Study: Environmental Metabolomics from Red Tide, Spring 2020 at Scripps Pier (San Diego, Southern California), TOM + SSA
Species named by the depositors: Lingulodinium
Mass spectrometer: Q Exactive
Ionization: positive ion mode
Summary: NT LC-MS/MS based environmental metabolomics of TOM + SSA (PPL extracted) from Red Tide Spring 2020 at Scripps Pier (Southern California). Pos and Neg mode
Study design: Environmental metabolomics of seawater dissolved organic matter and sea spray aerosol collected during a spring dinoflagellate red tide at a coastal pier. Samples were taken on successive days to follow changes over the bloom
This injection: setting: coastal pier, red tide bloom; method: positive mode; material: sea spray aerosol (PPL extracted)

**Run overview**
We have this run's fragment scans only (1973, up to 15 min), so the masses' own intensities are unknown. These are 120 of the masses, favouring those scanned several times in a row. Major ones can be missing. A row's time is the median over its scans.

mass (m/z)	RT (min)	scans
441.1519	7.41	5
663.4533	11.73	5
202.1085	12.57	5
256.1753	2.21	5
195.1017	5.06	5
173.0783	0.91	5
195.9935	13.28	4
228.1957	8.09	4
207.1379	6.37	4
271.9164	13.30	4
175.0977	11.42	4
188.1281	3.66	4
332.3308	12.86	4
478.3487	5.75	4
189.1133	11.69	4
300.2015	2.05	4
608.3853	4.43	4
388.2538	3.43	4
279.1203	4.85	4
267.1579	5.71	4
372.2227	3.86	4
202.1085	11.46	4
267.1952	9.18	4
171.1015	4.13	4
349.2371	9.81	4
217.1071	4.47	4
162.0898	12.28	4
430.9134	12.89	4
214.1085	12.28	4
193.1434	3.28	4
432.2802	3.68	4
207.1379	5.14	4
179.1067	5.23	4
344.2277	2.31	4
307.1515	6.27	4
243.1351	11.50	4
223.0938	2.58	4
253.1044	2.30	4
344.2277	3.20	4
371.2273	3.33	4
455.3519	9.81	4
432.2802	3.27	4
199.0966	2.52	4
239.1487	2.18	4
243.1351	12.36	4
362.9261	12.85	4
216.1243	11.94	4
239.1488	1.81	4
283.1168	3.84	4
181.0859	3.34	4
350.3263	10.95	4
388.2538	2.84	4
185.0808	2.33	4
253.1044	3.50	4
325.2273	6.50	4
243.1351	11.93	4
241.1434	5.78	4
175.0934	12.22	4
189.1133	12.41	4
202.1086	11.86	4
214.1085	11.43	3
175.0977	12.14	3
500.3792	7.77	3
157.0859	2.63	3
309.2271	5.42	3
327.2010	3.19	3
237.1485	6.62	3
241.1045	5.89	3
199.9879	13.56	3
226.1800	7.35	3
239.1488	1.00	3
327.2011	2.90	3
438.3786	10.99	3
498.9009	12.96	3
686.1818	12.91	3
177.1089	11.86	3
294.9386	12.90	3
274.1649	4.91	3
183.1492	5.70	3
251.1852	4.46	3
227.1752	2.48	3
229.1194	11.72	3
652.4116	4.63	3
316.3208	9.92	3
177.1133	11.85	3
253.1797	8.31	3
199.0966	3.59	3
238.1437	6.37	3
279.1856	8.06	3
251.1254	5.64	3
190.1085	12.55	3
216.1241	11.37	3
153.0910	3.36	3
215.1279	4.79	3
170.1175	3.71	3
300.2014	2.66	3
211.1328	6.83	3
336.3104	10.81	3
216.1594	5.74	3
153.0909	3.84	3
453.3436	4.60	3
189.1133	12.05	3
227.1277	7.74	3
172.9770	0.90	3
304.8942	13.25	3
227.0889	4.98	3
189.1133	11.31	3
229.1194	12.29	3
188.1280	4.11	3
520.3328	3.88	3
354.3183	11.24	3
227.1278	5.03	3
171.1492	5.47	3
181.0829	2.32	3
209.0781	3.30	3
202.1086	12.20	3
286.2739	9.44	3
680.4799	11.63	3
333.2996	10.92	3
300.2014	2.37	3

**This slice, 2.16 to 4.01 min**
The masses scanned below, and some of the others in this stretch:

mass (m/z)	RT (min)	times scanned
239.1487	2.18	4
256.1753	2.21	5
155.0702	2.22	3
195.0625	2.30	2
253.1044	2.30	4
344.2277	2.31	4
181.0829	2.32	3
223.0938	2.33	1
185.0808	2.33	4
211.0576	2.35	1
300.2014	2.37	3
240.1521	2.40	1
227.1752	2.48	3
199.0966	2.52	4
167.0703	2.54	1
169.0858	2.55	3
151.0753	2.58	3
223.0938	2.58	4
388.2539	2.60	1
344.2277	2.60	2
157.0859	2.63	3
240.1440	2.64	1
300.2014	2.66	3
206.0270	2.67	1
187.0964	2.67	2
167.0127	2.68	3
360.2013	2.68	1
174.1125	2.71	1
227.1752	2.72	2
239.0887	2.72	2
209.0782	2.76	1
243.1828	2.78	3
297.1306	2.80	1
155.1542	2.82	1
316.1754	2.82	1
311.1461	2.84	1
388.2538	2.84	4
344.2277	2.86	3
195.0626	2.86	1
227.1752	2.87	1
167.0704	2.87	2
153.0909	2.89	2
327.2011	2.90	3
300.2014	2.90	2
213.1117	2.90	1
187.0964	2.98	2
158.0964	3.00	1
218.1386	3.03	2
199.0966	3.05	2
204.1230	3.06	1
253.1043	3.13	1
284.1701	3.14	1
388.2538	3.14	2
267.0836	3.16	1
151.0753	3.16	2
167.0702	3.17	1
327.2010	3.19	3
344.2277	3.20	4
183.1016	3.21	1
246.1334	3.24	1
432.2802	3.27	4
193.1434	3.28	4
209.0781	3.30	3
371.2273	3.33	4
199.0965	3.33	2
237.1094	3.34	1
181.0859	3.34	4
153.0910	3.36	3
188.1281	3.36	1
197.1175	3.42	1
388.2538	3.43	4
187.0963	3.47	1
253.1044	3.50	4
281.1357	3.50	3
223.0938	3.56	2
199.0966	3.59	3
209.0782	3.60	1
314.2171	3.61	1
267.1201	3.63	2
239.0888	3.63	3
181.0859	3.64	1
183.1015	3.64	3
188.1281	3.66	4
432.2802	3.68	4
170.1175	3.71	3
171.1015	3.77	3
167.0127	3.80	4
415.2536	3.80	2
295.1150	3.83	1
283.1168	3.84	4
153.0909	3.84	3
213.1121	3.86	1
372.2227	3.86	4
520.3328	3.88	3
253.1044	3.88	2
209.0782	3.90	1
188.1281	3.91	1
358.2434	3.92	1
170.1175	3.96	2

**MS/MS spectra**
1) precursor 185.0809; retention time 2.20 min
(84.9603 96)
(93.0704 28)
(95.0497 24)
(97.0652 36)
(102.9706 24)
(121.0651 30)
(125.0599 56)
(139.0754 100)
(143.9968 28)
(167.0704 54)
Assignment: Likely formula C9H12O4 ([M+H]+, ion C9H13O4+). Confidence 0.79.
Peaks:
- 167.0704: C9H11O3+ loss of H2O
- 139.0754: C8H11O2+ loss of CH2O2
- 125.0599: C7H9O2+ loss of C2H4O2
- 121.0651: C8H9O+ loss of CH2O2 + H2O
- 97.0652: C6H9O+ loss of C3H4O3
- 95.0497: C6H7O+ loss of C3H6O3
- 93.0704: C7H9+ loss of C2H4O4

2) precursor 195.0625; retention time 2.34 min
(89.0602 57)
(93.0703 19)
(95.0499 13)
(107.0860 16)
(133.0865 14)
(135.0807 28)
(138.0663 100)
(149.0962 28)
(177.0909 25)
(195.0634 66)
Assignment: Tentative composition C8H12NaO4+. Confidence 0.79.
Peaks:
- 195.0634: C8H12NaO4+ precursor
- 95.0499: C6H7O+
- 93.0703: C7H9+
- 89.0602: C4H9O2+
Candidates for C8H12O4 [M+Na]+, with the chance of each:
- 1,4-Cyclohexanedicarboxylic acid, O=C(O)C1CCC(C(=O)O)CC1, p=0.08
- something else, p=0.92

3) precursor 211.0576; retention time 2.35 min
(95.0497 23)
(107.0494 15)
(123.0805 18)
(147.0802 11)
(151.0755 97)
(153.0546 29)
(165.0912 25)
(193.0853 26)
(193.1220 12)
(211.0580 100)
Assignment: Fragments with one fitting formula: 95.0497 C6H7O+.

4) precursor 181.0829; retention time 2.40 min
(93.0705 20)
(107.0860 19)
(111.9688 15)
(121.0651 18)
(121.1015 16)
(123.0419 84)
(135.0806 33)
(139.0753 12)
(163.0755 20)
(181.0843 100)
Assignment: Tentative composition C8H14NaO3+. Confidence 0.64.
Peaks:
- 181.0843: C8H14NaO3+ precursor
- 139.0753: C8H11O2+
- 123.0419: C5H8NaO2+ loss of C3H6O
- 121.0651: C8H9O+
- 107.0860: C8H11+
- 93.0705: C7H9+
Candidates for C8H14O3 [M+Na]+, with the chance of each:
- 1-hydroxypropyl 2-methylbut-2-enoate, CC=C(C)C(=O)OC(O)CC, p=0.31
- 1-hydroxypropyl 3-methylbut-2-enoate, CCC(O)OC(=O)C=C(C)C, p=0.12
- something else, p=0.57

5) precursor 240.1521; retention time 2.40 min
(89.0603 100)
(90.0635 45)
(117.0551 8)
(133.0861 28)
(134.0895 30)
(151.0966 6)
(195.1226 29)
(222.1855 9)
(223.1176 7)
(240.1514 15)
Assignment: [M+H]+ of C10H22O6, probably pentaethylene glycol, OCCOCCOCCOCCOCCO. The selected precursor is its M+1 isotope peak. Confidence 0.83.

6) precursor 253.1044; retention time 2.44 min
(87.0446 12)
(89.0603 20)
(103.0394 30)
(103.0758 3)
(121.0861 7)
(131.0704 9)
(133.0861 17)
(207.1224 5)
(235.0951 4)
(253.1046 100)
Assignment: Likely formula C11H18O5 ([M+Na]+, ion C11H18NaO5+). This scan alone may not settle the call. Confidence 0.71.
Peaks:
- 253.1046: C11H18NaO5+ precursor
- 235.0951: C11H16NaO4+ loss of H2O
- 133.0861: C6H13O3+
- 131.0704: C6H11O3+
- 121.0861: C5H13O3+
- 103.0758: C5H11O2+
- 103.0394: C4H7O3+
- 89.0603: C4H9O2+
- 87.0446: C4H7O2+

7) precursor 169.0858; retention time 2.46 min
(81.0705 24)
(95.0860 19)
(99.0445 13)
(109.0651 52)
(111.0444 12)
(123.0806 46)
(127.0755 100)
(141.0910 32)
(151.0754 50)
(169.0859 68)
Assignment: Ion formula C9H13O3+; adduct and structure open. This scan alone may not settle the call. Confidence 0.98.
Peaks:
- 169.0859: C9H13O3+ precursor
- 151.0754: C9H11O2+ loss of H2O
- 141.0910: C8H13O2+ loss of CO
- 127.0755: C7H11O2+ loss of C2H2O
- 123.0806: C8H11O+ loss of CH2O2
- 111.0444: C6H7O2+ loss of C3H6O
- 109.0651: C7H9O+ loss of C2H4O2
- 99.0445: C5H7O2+ loss of C4H6O
- 95.0860: C7H11+ loss of C2H2O3
- 81.0705: C6H9+ loss of C3H4O3
Candidates for C9H12O3 [M+H]+, with the chance of each:
- 3-methyl-2-(3-oxobutyl)-2H-furan-5-one, CC(=O)CCC1OC(=O)C=C1C, p=0.17
- Epoxyoxophorone, CC1(C)CC(=O)C2OC2(C)C1=O, p=0.04
- 2-(3-oxobutyl)cyclopentane-1,3-dione, CC(=O)CCC1C(=O)CCC1=O, p=0.03
- something else, p=0.76

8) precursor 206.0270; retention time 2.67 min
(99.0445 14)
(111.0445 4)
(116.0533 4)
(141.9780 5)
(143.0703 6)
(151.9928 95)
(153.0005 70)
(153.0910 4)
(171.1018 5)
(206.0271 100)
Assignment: Ranked ion formulas (unconfirmed): C10H8NO2S+, score 0.93.

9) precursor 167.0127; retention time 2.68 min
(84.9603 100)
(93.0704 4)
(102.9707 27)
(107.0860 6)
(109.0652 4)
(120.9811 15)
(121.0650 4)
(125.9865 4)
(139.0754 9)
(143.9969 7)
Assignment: Likely inorganic or metal-containing ion. Confidence 0.80.

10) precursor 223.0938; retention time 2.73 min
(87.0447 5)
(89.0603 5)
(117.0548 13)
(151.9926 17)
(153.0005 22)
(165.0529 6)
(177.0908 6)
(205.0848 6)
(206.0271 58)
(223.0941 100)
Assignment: Ion formula C10H16NaO4+; adduct and structure open. This scan alone may not settle the call.

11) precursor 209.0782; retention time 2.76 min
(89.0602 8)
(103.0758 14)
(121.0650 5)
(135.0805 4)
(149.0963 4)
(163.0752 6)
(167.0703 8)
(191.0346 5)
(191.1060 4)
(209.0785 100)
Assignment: Likely formula C9H14O4 ([M+Na]+, ion C9H14NaO4+). This scan alone may not settle the call. Confidence 0.77.
Peaks:
- 209.0785: C9H14NaO4+ precursor
- 167.0703: C9H11O3+
- 135.0805: C9H11O+
- 121.0650: C8H9O+
- 103.0758: C5H11O2+
- 89.0602: C4H9O2+

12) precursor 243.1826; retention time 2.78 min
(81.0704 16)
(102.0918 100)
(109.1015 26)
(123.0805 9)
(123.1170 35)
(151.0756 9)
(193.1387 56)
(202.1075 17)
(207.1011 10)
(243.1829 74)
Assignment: Fragments with one fitting formula: 123.1170 C9H15+, 109.1015 C8H13+, 102.0918 C5H12NO+, 81.0704 C6H9+.

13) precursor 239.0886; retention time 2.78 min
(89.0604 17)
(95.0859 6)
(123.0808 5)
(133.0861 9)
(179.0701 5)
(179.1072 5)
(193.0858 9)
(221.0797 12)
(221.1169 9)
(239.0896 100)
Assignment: Likely formula C10H16O5 ([M+Na]+, ion C10H16NaO5+). Confidence 0.89.
Peaks:
- 239.0896: C10H16NaO5+ precursor
- 221.0797: C10H14NaO4+ loss of H2O
- 179.0701: C10H11O3+
- 133.0861: C6H13O3+
- 123.0808: C8H11O+
- 95.0859: C7H11+
- 89.0604: C4H9O2+

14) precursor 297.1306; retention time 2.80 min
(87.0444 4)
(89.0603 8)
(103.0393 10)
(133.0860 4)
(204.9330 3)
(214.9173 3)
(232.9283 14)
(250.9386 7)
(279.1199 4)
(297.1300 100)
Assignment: Fragments with one fitting formula: 133.0860 C6H13O3+, 103.0393 C4H7O3+, 89.0603 C4H9O2+, 87.0444 C4H7O2+. Often a marker: 133.0860 (polyethylene glycol unit), 89.0603 (polyethylene glycol unit); isomers are possible.

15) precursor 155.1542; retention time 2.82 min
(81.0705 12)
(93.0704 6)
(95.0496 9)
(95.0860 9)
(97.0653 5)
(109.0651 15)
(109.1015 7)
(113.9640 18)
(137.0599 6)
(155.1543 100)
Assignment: Fragments with one fitting formula: 109.1015 C8H13+, 95.0860 C7H11+, 81.0705 C6H9+.

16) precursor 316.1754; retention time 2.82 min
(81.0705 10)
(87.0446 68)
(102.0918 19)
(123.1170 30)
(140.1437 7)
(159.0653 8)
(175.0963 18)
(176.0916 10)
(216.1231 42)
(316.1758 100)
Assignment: Likely formula C15H25NO6 ([M+H]+, ion C15H26NO6+). Confidence 0.81.
Peaks:
- 316.1758: C15H26NO6+ precursor
- 216.1231: C10H18NO4+
- 176.0916: C7H14NO4+
- 175.0963: C8H15O4+
- 159.0653: C7H11O4+
- 140.1437: C9H18N+
- 123.1170: C9H15+
- 102.0918: C5H12NO+
- 87.0446: C4H7O2+
- 81.0705: C6H9+
Candidates for C15H25NO6 [M+H]+, with the chance of each:
- CC(C)(C)OC(=O)NC1CCC(OC(=O)CCCC(=O)O)C1, p=0.15
- COC(=O)CC(C[N+](=O)[O-])C1CC(C2(C)OCCO2)C1(C)C, p=0.04
- something else, p=0.81

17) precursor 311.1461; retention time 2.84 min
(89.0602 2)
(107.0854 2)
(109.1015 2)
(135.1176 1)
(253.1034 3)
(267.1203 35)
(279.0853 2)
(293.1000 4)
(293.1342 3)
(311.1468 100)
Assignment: Likely formula C14H24O6 ([M+Na]+, ion C14H24NaO6+). Confidence 0.74.
Peaks:
- 311.1468: C14H24NaO6+ precursor
- 267.1203: C12H20NaO5+ loss of C2H4O
- 135.1176: C10H15+
- 109.1015: C8H13+
- 107.0854: C8H11+
- 89.0602: C4H9O2+

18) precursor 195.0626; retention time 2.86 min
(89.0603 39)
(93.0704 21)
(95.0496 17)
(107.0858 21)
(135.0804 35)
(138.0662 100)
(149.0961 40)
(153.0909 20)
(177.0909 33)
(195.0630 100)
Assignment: Tentative composition C8H12NaO4+. Confidence 0.79.
Peaks:
- 195.0630: C8H12NaO4+ precursor
- 95.0496: C6H7O+
- 93.0704: C7H9+
- 89.0603: C4H9O2+
Candidates for C8H12O4 [M+Na]+, with the chance of each:
- 1,4-Cyclohexanedicarboxylic acid, O=C(O)C1CCC(C(=O)O)CC1, p=0.08
- something else, p=0.92

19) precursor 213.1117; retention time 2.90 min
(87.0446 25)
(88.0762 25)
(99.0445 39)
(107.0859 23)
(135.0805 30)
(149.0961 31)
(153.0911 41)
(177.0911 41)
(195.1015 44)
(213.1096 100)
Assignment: Precursor loses H2O to 195.1015, 2 H2O to 177.0911, C2H4O2 to 153.0911, CH2O2 + H2O to 149.0961. Fragments with one fitting formula: 149.0961 C10H13O+, 135.0805 C9H11O+, 107.0859 C8H11+, 99.0445 C5H7O2+, 88.0762 C4H10NO+, 87.0446 C4H7O2+.

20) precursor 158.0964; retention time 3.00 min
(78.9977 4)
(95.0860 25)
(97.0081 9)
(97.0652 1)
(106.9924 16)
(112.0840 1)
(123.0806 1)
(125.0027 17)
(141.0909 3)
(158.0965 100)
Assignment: Tentative composition C11H12N+.

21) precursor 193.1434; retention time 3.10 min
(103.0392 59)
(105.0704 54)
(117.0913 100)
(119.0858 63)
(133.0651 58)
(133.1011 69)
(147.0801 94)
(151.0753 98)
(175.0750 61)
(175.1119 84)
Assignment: Likely formula C9H20O4 ([M+H]+, ion C9H21O4+).

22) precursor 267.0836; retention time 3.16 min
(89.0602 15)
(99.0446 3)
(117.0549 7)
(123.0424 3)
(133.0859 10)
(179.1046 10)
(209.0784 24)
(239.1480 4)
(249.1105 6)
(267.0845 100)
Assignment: Likely formula C11H16O6 ([M+Na]+, ion C11H16NaO6+). Confidence 0.86.
Peaks:
- 267.0845: C11H16NaO6+ precursor
- 209.0784: C9H14NaO4+ loss of C2H2O2
- 179.1046: C9H16NaO2+ loss of C2O4
- 133.0859: C6H13O3+
- 123.0424: C5H8NaO2+
- 117.0549: C5H9O3+
- 99.0446: C5H7O2+
- 89.0602: C4H9O2+

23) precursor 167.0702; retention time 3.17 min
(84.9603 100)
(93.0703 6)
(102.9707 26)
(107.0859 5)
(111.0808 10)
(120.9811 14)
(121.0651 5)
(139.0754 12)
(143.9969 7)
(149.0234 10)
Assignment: Ion formula C9H11O3+; adduct and structure open. Some main peaks are unassigned, so the spectrum may be mixed.

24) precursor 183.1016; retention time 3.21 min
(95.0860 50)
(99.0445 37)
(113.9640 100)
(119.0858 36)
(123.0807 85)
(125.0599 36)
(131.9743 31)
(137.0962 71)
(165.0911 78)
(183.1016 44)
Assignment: Likely formula C10H14O3 ([M+H]+, ion C10H15O3+). Confidence 0.83.
Peaks:
- 183.1016: C10H15O3+ precursor
- 165.0911: C10H13O2+ loss of H2O
- 137.0962: C9H13O+ loss of CH2O2
- 125.0599: C7H9O2+ loss of C3H6O
- 123.0807: C8H11O+ loss of C2H4O2
- 119.0858: C9H11+ loss of CH2O2 + H2O
- 99.0445: C5H7O2+ loss of C5H8O
- 95.0860: C7H11+ loss of C3H4O3

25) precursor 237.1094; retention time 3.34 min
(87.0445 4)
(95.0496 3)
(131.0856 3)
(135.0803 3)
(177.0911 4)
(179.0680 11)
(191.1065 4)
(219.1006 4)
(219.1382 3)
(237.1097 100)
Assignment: Tentative composition C11H18NaO4+. Confidence 0.59.
Peaks:
- 237.1097: C11H18NaO4+ precursor
- 219.1006: C11H16NaO3+ loss of H2O
- 179.0680: C8H12NaO3+ loss of C3H6O
- 177.0911: C11H13O2+
- 135.0803: C9H11O+
- 131.0856: C10H11+
- 95.0496: C6H7O+
- 87.0445: C4H7O2+

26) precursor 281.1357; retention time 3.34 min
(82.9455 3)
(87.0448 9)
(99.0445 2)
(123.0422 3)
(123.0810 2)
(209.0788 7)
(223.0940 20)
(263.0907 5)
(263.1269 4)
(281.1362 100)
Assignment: Likely formula C13H22O5 ([M+Na]+, ion C13H22NaO5+). This scan alone may not settle the call. Confidence 0.72.
Peaks:
- 281.1362: C13H22NaO5+ precursor
- 263.1269: C13H20NaO4+ loss of H2O
- 223.0940: C10H16NaO4+ loss of C3H6O
- 209.0788: C9H14NaO4+ loss of C4H8O
- 123.0810: C8H11O+
- 123.0422: C5H8NaO2+
- 99.0445: C5H7O2+
- 87.0448: C4H7O2+

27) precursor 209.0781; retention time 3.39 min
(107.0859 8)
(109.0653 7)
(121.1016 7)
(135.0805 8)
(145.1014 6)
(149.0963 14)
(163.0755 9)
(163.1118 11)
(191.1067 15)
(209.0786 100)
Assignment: Tentative composition C9H14NaO4+. Confidence 0.59.
Peaks:
- 209.0786: C9H14NaO4+ precursor
- 135.0805: C9H11O+
- 109.0653: C7H9O+
- 107.0859: C8H11+

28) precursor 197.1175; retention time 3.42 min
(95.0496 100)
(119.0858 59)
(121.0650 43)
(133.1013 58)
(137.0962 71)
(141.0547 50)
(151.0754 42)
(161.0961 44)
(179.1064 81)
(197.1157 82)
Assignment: Precursor loses 2 H2O to 161.0961, C4H8 to 141.0547, C2H4O2 to 137.0962, CH2O2 + H2O to 133.1013. Fragments with one fitting formula: 141.0547 C7H9O3+, 137.0962 C9H13O+, 133.1013 C10H13+, 121.0650 C8H9O+, 119.0858 C9H11+, 95.0496 C6H7O+.

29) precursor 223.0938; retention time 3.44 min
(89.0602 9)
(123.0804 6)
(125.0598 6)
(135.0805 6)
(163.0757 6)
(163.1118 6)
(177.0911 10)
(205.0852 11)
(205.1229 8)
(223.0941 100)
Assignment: Tentative composition C10H16NaO4+. Confidence 0.59.
Peaks:
- 223.0941: C10H16NaO4+ precursor
- 205.0852: C10H14NaO3+ loss of H2O
- 163.0757: C10H11O2+
- 135.0805: C9H11O+
- 125.0598: C7H9O2+ loss of C3H7NaO2
- 123.0804: C8H11O+
- 89.0602: C4H9O2+
Candidates for C10H16O4 [M+Na]+, with the chance of each:
- dipiodialide D, CC1CCCC(=O)CC(O)CC(=O)O1, p=0.07
- Camphoric acid, CC1(C(=O)O)CCC(C(=O)O)C1(C)C, p=0.03
- something else, p=0.90

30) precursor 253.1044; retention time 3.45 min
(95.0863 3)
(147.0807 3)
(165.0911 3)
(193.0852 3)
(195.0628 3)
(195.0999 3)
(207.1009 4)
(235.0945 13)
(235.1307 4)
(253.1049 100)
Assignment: Tentative composition C11H18NaO5+. Confidence 0.61.
Peaks:
- 253.1049: C11H18NaO5+ precursor
- 235.0945: C11H16NaO4+ loss of H2O
- 207.1009: C10H16NaO3+ loss of CH2O2
- 195.0999: C9H16NaO3+ loss of C2H2O2
- 195.0628: C8H12NaO4+ loss of C3H6O
- 165.0911: C10H13O2+
- 147.0807: C10H11O+
- 95.0863: C7H11+

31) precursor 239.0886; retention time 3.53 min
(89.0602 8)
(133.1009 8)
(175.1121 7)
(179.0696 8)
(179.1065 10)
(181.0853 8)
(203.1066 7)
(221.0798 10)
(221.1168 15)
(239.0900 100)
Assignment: Likely formula C10H16O5 ([M+Na]+, ion C10H16NaO5+). This scan alone may not settle the call. Confidence 0.84.
Peaks:
- 239.0900: C10H16NaO5+ precursor
- 221.0798: C10H14NaO4+ loss of H2O
- 89.0602: C4H9O2+

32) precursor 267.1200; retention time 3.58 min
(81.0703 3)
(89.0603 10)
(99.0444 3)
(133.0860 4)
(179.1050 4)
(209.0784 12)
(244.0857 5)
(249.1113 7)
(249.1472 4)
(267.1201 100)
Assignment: Tentative composition C12H20NaO5+. Confidence 0.81.
Peaks:
- 267.1201: C12H20NaO5+ precursor
- 249.1113: C12H18NaO4+ loss of H2O
- 209.0784: C9H14NaO4+ loss of C3H6O
- 179.1050: C9H16NaO2+ loss of C3H4O3
- 133.0860: C6H13O3+
- 99.0444: C5H7O2+
- 89.0603: C4H9O2+
- 81.0703: C6H9+
Candidates for C12H20O5 [M+Na]+, with the chance of each:
- CC1OC2OC(C)(C)OC2C2OC(C)(C)OC12, p=0.31
- something else, p=0.69

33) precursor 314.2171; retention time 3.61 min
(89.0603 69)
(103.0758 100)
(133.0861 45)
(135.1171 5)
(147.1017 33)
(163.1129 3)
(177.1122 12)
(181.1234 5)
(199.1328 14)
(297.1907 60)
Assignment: [M+NH4]+ of C13H28O7, probably hexaethylene glycol monomethyl ether, COCCOCCOCCOCCOCCOCCO. Confidence 0.80. Likely class: Organooxygen compounds.
Peaks:
- 199.1328: C11H19O3+
- 181.1234: C11H17O2+
- 147.1017: C7H15O3+ (*CCOCCOCCOC)
- 135.1171: C10H15+
- 133.0861: C6H13O3+
- 103.0758: C5H11O2+ (*CCOCCOC)
- 89.0603: C4H9O2+
Candidates for C13H28O7 [M+NH4]+, with the chance of each:
- hexaethylene glycol monomethyl ether, COCCOCCOCCOCCOCCOCCO, p=0.80
- something else, p=0.20

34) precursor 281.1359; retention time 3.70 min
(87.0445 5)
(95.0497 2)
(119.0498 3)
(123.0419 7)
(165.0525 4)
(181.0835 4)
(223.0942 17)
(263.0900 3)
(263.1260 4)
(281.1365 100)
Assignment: Tentative composition C13H22NaO5+. Confidence 0.59.
Peaks:
- 281.1365: C13H22NaO5+ precursor
- 263.1260: C13H20NaO4+ loss of H2O
- 223.0942: C10H16NaO4+ loss of C3H6O
- 181.0835: C8H14NaO3+
- 165.0525: C7H10NaO3+
- 123.0419: C5H8NaO2+
- 119.0498: C8H7O+
- 95.0497: C6H7O+
- 87.0445: C4H7O2+

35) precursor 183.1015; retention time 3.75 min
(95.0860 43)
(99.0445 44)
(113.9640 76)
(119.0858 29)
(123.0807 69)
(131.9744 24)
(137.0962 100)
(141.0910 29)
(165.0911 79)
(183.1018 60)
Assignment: Likely formula C10H14O3 ([M+H]+, ion C10H15O3+). Confidence 0.83.
Peaks:
- 183.1018: C10H15O3+ precursor
- 165.0911: C10H13O2+ loss of H2O
- 141.0910: C8H13O2+ loss of C2H2O
- 137.0962: C9H13O+ loss of CH2O2
- 123.0807: C8H11O+ loss of C2H4O2
- 119.0858: C9H11+ loss of CH2O2 + H2O
- 99.0445: C5H7O2+ loss of C5H8O
- 95.0860: C7H11+ loss of C3H4O3

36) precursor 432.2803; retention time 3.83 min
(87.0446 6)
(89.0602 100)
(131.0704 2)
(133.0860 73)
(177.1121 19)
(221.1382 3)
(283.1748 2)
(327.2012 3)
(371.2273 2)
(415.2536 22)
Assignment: [M+NH4]+ of C18H38O10, probably Nonaethylene glycol, OCCOCCOCCOCCOCCOCCOCCOCCOCCO. Confidence 0.88.
Peaks:
- 177.1121: C8H17O4+ (*CCOCCOCCOCCO)
- 133.0860: C6H13O3+ (*CCOCCOCCO)
- 89.0602: C4H9O2+ (*CCOCCO)
- 87.0446: C4H7O2+
Candidates for C18H38O10 [M+NH4]+, with the chance of each:
- Nonaethylene glycol, OCCOCCOCCOCCOCCOCCOCCOCCOCCO, p=0.88
- something else, p=0.12

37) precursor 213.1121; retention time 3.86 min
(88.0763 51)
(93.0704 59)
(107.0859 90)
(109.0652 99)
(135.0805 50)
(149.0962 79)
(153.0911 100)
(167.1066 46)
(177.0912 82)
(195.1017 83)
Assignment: Likely formula C11H16O4 ([M+H]+, ion C11H17O4+). This scan alone may not settle the call. Confidence 0.83.
Peaks:
- 195.1017: C11H15O3+ loss of H2O
- 177.0912: C11H13O2+ loss of 2 H2O
- 167.1066: C10H15O2+ loss of CH2O2
- 153.0911: C9H13O2+ loss of C2H4O2
- 149.0962: C10H13O+ loss of CH2O2 + H2O
- 135.0805: C9H11O+ loss of C2H6O3
- 109.0652: C7H9O+
- 107.0859: C8H11+
- 93.0704: C7H9+

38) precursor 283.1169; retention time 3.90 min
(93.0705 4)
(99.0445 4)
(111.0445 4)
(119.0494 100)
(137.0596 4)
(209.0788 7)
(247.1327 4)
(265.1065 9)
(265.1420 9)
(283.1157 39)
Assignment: Likely formula C14H18O6 ([M+H]+, ion C14H19O6+). This scan alone may not settle the call. Confidence 0.77.
Peaks:
- 283.1157: C14H19O6+ precursor
- 137.0596: C8H9O2+
- 119.0494: C8H7O+
- 111.0445: C6H7O2+
- 99.0445: C5H7O2+
- 93.0705: C7H9+

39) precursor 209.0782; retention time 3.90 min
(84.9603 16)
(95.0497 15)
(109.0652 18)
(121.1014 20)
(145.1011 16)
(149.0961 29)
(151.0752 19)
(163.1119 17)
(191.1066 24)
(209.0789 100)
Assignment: Tentative composition C9H14NaO4+. Confidence 0.59.
Peaks:
- 209.0789: C9H14NaO4+ precursor
- 151.0752: C9H11O2+
- 109.0652: C7H9O+
- 95.0497: C6H7O+

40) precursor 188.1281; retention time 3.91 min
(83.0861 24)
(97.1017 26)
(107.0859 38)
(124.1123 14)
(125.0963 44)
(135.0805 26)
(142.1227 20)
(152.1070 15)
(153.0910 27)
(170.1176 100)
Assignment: Tentatively 9-amino-9-oxononanoic acid, NC(=O)CCCCCCCC(=O)O (C9H17NO3, [M+H]+). Confidence 0.53. Likely class: Fatty Acyls.
Peaks:
- 170.1176: C9H16NO2+ loss of H2O
- 153.0910: C9H13O2+ loss of H2O + NH3
- 152.1070: C9H14NO+ loss of 2 H2O
- 142.1227: C8H16NO+ loss of CH2O2
- 135.0805: C9H11O+ loss of 2 H2O + NH3
- 125.0963: C8H13O+ loss of CH5NO2
- 124.1123: C8H14N+ loss of CH2O2 + H2O
- 107.0859: C8H11+
- 97.1017: C7H13+ loss of C2H5NO3
- 83.0861: C6H11+
Candidates for C9H17NO3 [M+H]+, with the chance of each:
- 9-amino-9-oxononanoic acid, NC(=O)CCCCCCCC(=O)O, p=0.53
- 8-amino-7-oxononanoic acid, CC(N)C(=O)CCCCCC(=O)O, p=0.07
- 8-amino-2-methyl-8-oxooctanoic acid, CC(CCCCCC(N)=O)C(=O)O, p=0.05
- something else, p=0.35

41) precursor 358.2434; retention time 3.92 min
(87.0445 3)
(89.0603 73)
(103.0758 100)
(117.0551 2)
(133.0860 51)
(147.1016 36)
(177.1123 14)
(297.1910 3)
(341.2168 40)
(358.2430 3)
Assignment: [M+NH4]+ of C15H32O8, probably COCCOCCOCCOCCOCCOCCOCCO. Confidence 0.76.
Peaks:
- 358.2430: C15H36NO8+ precursor
- 177.1123: C8H17O4+
- 147.1016: C7H15O3+ (*CCOCCOCCOC)
- 133.0860: C6H13O3+
- 103.0758: C5H11O2+ (*CCOCCOC)
- 89.0603: C4H9O2+
Candidates for C15H32O8 [M+NH4]+, with the chance of each:
- COCCOCCOCCOCCOCCOCCOCCO, p=0.76
- something else, p=0.24

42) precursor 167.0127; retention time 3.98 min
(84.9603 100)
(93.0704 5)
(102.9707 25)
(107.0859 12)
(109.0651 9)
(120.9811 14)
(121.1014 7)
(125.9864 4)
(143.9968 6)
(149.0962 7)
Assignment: Likely inorganic or metal-containing ion. Confidence 0.80.

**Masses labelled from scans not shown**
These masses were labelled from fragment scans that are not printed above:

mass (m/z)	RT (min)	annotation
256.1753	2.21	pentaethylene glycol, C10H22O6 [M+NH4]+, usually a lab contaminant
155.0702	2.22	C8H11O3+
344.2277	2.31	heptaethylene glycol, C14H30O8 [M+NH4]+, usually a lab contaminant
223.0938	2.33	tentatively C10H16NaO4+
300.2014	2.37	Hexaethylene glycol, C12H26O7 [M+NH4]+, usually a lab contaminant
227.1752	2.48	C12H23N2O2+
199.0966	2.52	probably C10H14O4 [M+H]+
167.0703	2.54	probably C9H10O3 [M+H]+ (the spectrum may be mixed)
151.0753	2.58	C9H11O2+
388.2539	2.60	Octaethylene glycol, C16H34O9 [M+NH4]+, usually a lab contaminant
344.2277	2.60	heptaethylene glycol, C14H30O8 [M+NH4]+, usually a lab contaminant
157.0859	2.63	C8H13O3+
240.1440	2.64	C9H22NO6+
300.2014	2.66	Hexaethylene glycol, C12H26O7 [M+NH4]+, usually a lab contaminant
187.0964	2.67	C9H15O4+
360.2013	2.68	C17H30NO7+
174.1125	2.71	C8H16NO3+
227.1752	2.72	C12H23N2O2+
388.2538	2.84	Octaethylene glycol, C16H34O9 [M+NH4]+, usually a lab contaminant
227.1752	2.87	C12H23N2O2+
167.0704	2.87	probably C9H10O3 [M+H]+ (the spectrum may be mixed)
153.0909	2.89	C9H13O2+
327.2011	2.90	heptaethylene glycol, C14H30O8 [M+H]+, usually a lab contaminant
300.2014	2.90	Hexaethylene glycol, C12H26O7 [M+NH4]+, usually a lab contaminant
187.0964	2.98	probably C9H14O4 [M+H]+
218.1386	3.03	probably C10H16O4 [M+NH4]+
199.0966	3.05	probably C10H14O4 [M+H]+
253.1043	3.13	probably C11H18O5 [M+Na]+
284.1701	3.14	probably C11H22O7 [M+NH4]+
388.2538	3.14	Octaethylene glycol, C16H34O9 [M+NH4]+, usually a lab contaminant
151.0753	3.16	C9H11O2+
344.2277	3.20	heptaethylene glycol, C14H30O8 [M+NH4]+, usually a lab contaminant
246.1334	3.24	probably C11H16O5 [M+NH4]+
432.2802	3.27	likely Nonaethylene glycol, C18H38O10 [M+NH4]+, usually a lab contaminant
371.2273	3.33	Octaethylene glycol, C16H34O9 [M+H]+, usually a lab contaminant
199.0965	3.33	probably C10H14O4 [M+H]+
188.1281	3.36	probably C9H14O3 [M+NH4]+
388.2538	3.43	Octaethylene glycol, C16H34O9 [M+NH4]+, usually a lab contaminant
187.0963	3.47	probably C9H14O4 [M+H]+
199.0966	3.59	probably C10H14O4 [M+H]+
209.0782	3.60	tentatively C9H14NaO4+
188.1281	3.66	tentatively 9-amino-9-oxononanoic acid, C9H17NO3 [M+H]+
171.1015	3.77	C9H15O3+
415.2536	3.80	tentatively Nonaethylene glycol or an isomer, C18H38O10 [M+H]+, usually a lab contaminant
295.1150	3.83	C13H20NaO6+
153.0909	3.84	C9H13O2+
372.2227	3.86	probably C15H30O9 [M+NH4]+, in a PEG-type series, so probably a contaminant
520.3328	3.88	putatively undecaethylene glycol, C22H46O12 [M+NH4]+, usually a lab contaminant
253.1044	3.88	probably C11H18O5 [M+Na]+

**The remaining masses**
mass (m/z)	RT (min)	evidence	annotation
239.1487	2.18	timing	probably [M+H]+ of the molecule that gives 256.1753 (pentaethylene glycol), usually a lab contaminant
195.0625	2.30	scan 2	tentatively C8H12NaO4+
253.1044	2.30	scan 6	probably C11H18O5 [M+Na]+
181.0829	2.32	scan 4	tentatively C8H14NaO3+
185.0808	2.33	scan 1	probably C9H12O4 [M+H]+
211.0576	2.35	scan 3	not assigned
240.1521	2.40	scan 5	perhaps an isotope peak of C10H23O6+
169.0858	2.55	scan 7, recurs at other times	probably C9H13O3+ (perhaps background, or a peak's tail)
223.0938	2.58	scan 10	probably C10H16NaO4+
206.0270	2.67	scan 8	not assigned
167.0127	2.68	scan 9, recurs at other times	probably an inorganic or metal-containing ion (perhaps background, or a peak's tail)
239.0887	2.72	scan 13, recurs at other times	probably C10H16O5 [M+Na]+ (perhaps background, or a peak's tail)
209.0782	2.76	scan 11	probably C9H14O4 [M+Na]+
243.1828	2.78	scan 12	not assigned
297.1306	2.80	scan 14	not assigned
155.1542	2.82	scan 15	not assigned
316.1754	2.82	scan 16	probably C15H25NO6 [M+H]+
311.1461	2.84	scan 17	probably C14H24O6 [M+Na]+
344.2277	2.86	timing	probably [M+NH4]+ of the molecule that gives 327.2011 (heptaethylene glycol), usually a lab contaminant
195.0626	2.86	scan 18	tentatively C8H12NaO4+
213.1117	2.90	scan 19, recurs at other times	not assigned (perhaps background, or a peak's tail)
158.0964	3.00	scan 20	tentatively C11H12N+
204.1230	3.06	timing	probably [M+NH4]+ of the molecule that gives 187.0964 (C9H14O4)
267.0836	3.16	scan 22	probably C11H16O6 [M+Na]+
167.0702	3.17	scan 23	probably C9H11O3+ (the spectrum may be mixed)
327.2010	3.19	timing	probably [M+H]+ of the molecule that gives 344.2277 (heptaethylene glycol), usually a lab contaminant
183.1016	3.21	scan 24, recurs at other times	probably C10H14O3 [M+H]+ (perhaps background, or a peak's tail)
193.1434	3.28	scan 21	probably C9H20O4 [M+H]+
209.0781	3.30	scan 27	tentatively C9H14NaO4+
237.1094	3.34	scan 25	tentatively C11H18NaO4+
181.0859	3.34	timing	probably [M+H-H2O]+ of the molecule that gives 199.0965 (C10H14O4)
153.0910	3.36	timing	probably [M+H-H2O]+ of the molecule that gives 188.1281 (C9H14O3)
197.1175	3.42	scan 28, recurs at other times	not assigned (perhaps background, or a peak's tail)
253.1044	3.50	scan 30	tentatively C11H18NaO5+
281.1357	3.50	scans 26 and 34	probably C13H22O5 [M+Na]+
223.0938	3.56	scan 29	tentatively C10H16NaO4+
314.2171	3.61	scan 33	likely hexaethylene glycol monomethyl ether, C13H28O7 [M+NH4]+, usually a lab contaminant
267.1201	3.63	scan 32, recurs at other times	tentatively C12H20NaO5+ (perhaps background, or a peak's tail)
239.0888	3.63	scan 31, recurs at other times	probably C10H16O5 [M+Na]+ (perhaps background, or a peak's tail)
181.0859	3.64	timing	probably [M+H-H2O]+ of the molecule that gives 199.0966 (C10H14O4)
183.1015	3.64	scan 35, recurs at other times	probably C10H14O3 [M+H]+ (perhaps background, or a peak's tail)
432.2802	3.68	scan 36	likely Nonaethylene glycol, C18H38O10 [M+NH4]+, usually a lab contaminant
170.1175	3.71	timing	probably [M+H-H2O]+ of the molecule that gives 188.1281 (tentatively 9-amino-9-oxononanoic acid)
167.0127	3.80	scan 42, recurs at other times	probably an inorganic or metal-containing ion (perhaps background, or a peak's tail)
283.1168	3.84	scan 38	probably C14H18O6 [M+H]+
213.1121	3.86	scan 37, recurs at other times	probably C11H16O4 [M+H]+ (perhaps background, or a peak's tail)
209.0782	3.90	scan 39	tentatively C9H14NaO4+
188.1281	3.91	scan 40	tentatively 9-amino-9-oxononanoic acid, C9H17NO3 [M+H]+
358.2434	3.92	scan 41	likely COCCOCCOCCOCCOCCOCCOCCO, C15H32O8 [M+NH4]+, usually a lab contaminant
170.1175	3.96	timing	probably [M+H-H2O]+ of the molecule that gives 188.1281 (tentatively 9-amino-9-oxononanoic acid)

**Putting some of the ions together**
- At 2.21 min, 2 masses probably come from one molecule, pentaethylene glycol (C10H22O6), usually a lab contaminant: 256.1753 [M+NH4]+ and 239.1487 [M+H]+.
- At 2.90 min, 2 masses probably come from one molecule, heptaethylene glycol (C14H30O8), usually a lab contaminant: 327.2011 [M+H]+ and 344.2277 [M+NH4]+.
- At 2.98 min, 2 masses probably come from one molecule, C9H14O4: 187.0964 [M+H]+ and 204.1230 [M+NH4]+.
- At 3.20 min, 2 masses probably come from one molecule, heptaethylene glycol (C14H30O8), usually a lab contaminant: 344.2277 [M+NH4]+ and 327.2010 [M+H]+.
- At 3.33 min, 2 masses probably come from one molecule, C10H14O4: 199.0965 [M+H]+ and 181.0859 [M+H-H2O]+.
- At 3.36 min, 2 masses probably come from one molecule, C9H14O3: 188.1281 [M+NH4]+ and 153.0910 [M+H-H2O]+.
- At 3.59 min, 2 masses probably come from one molecule, C10H14O4: 199.0966 [M+H]+ and 181.0859 [M+H-H2O]+.
- At 3.66 min, 2 masses probably come from one molecule, tentatively 9-amino-9-oxononanoic acid (C9H17NO3): 188.1281 [M+H]+ and 170.1175 [M+H-H2O]+.
- At 3.91 min, 2 masses probably come from one molecule, tentatively 9-amino-9-oxononanoic acid (C9H17NO3): 188.1281 [M+H]+ and 170.1175 [M+H-H2O]+.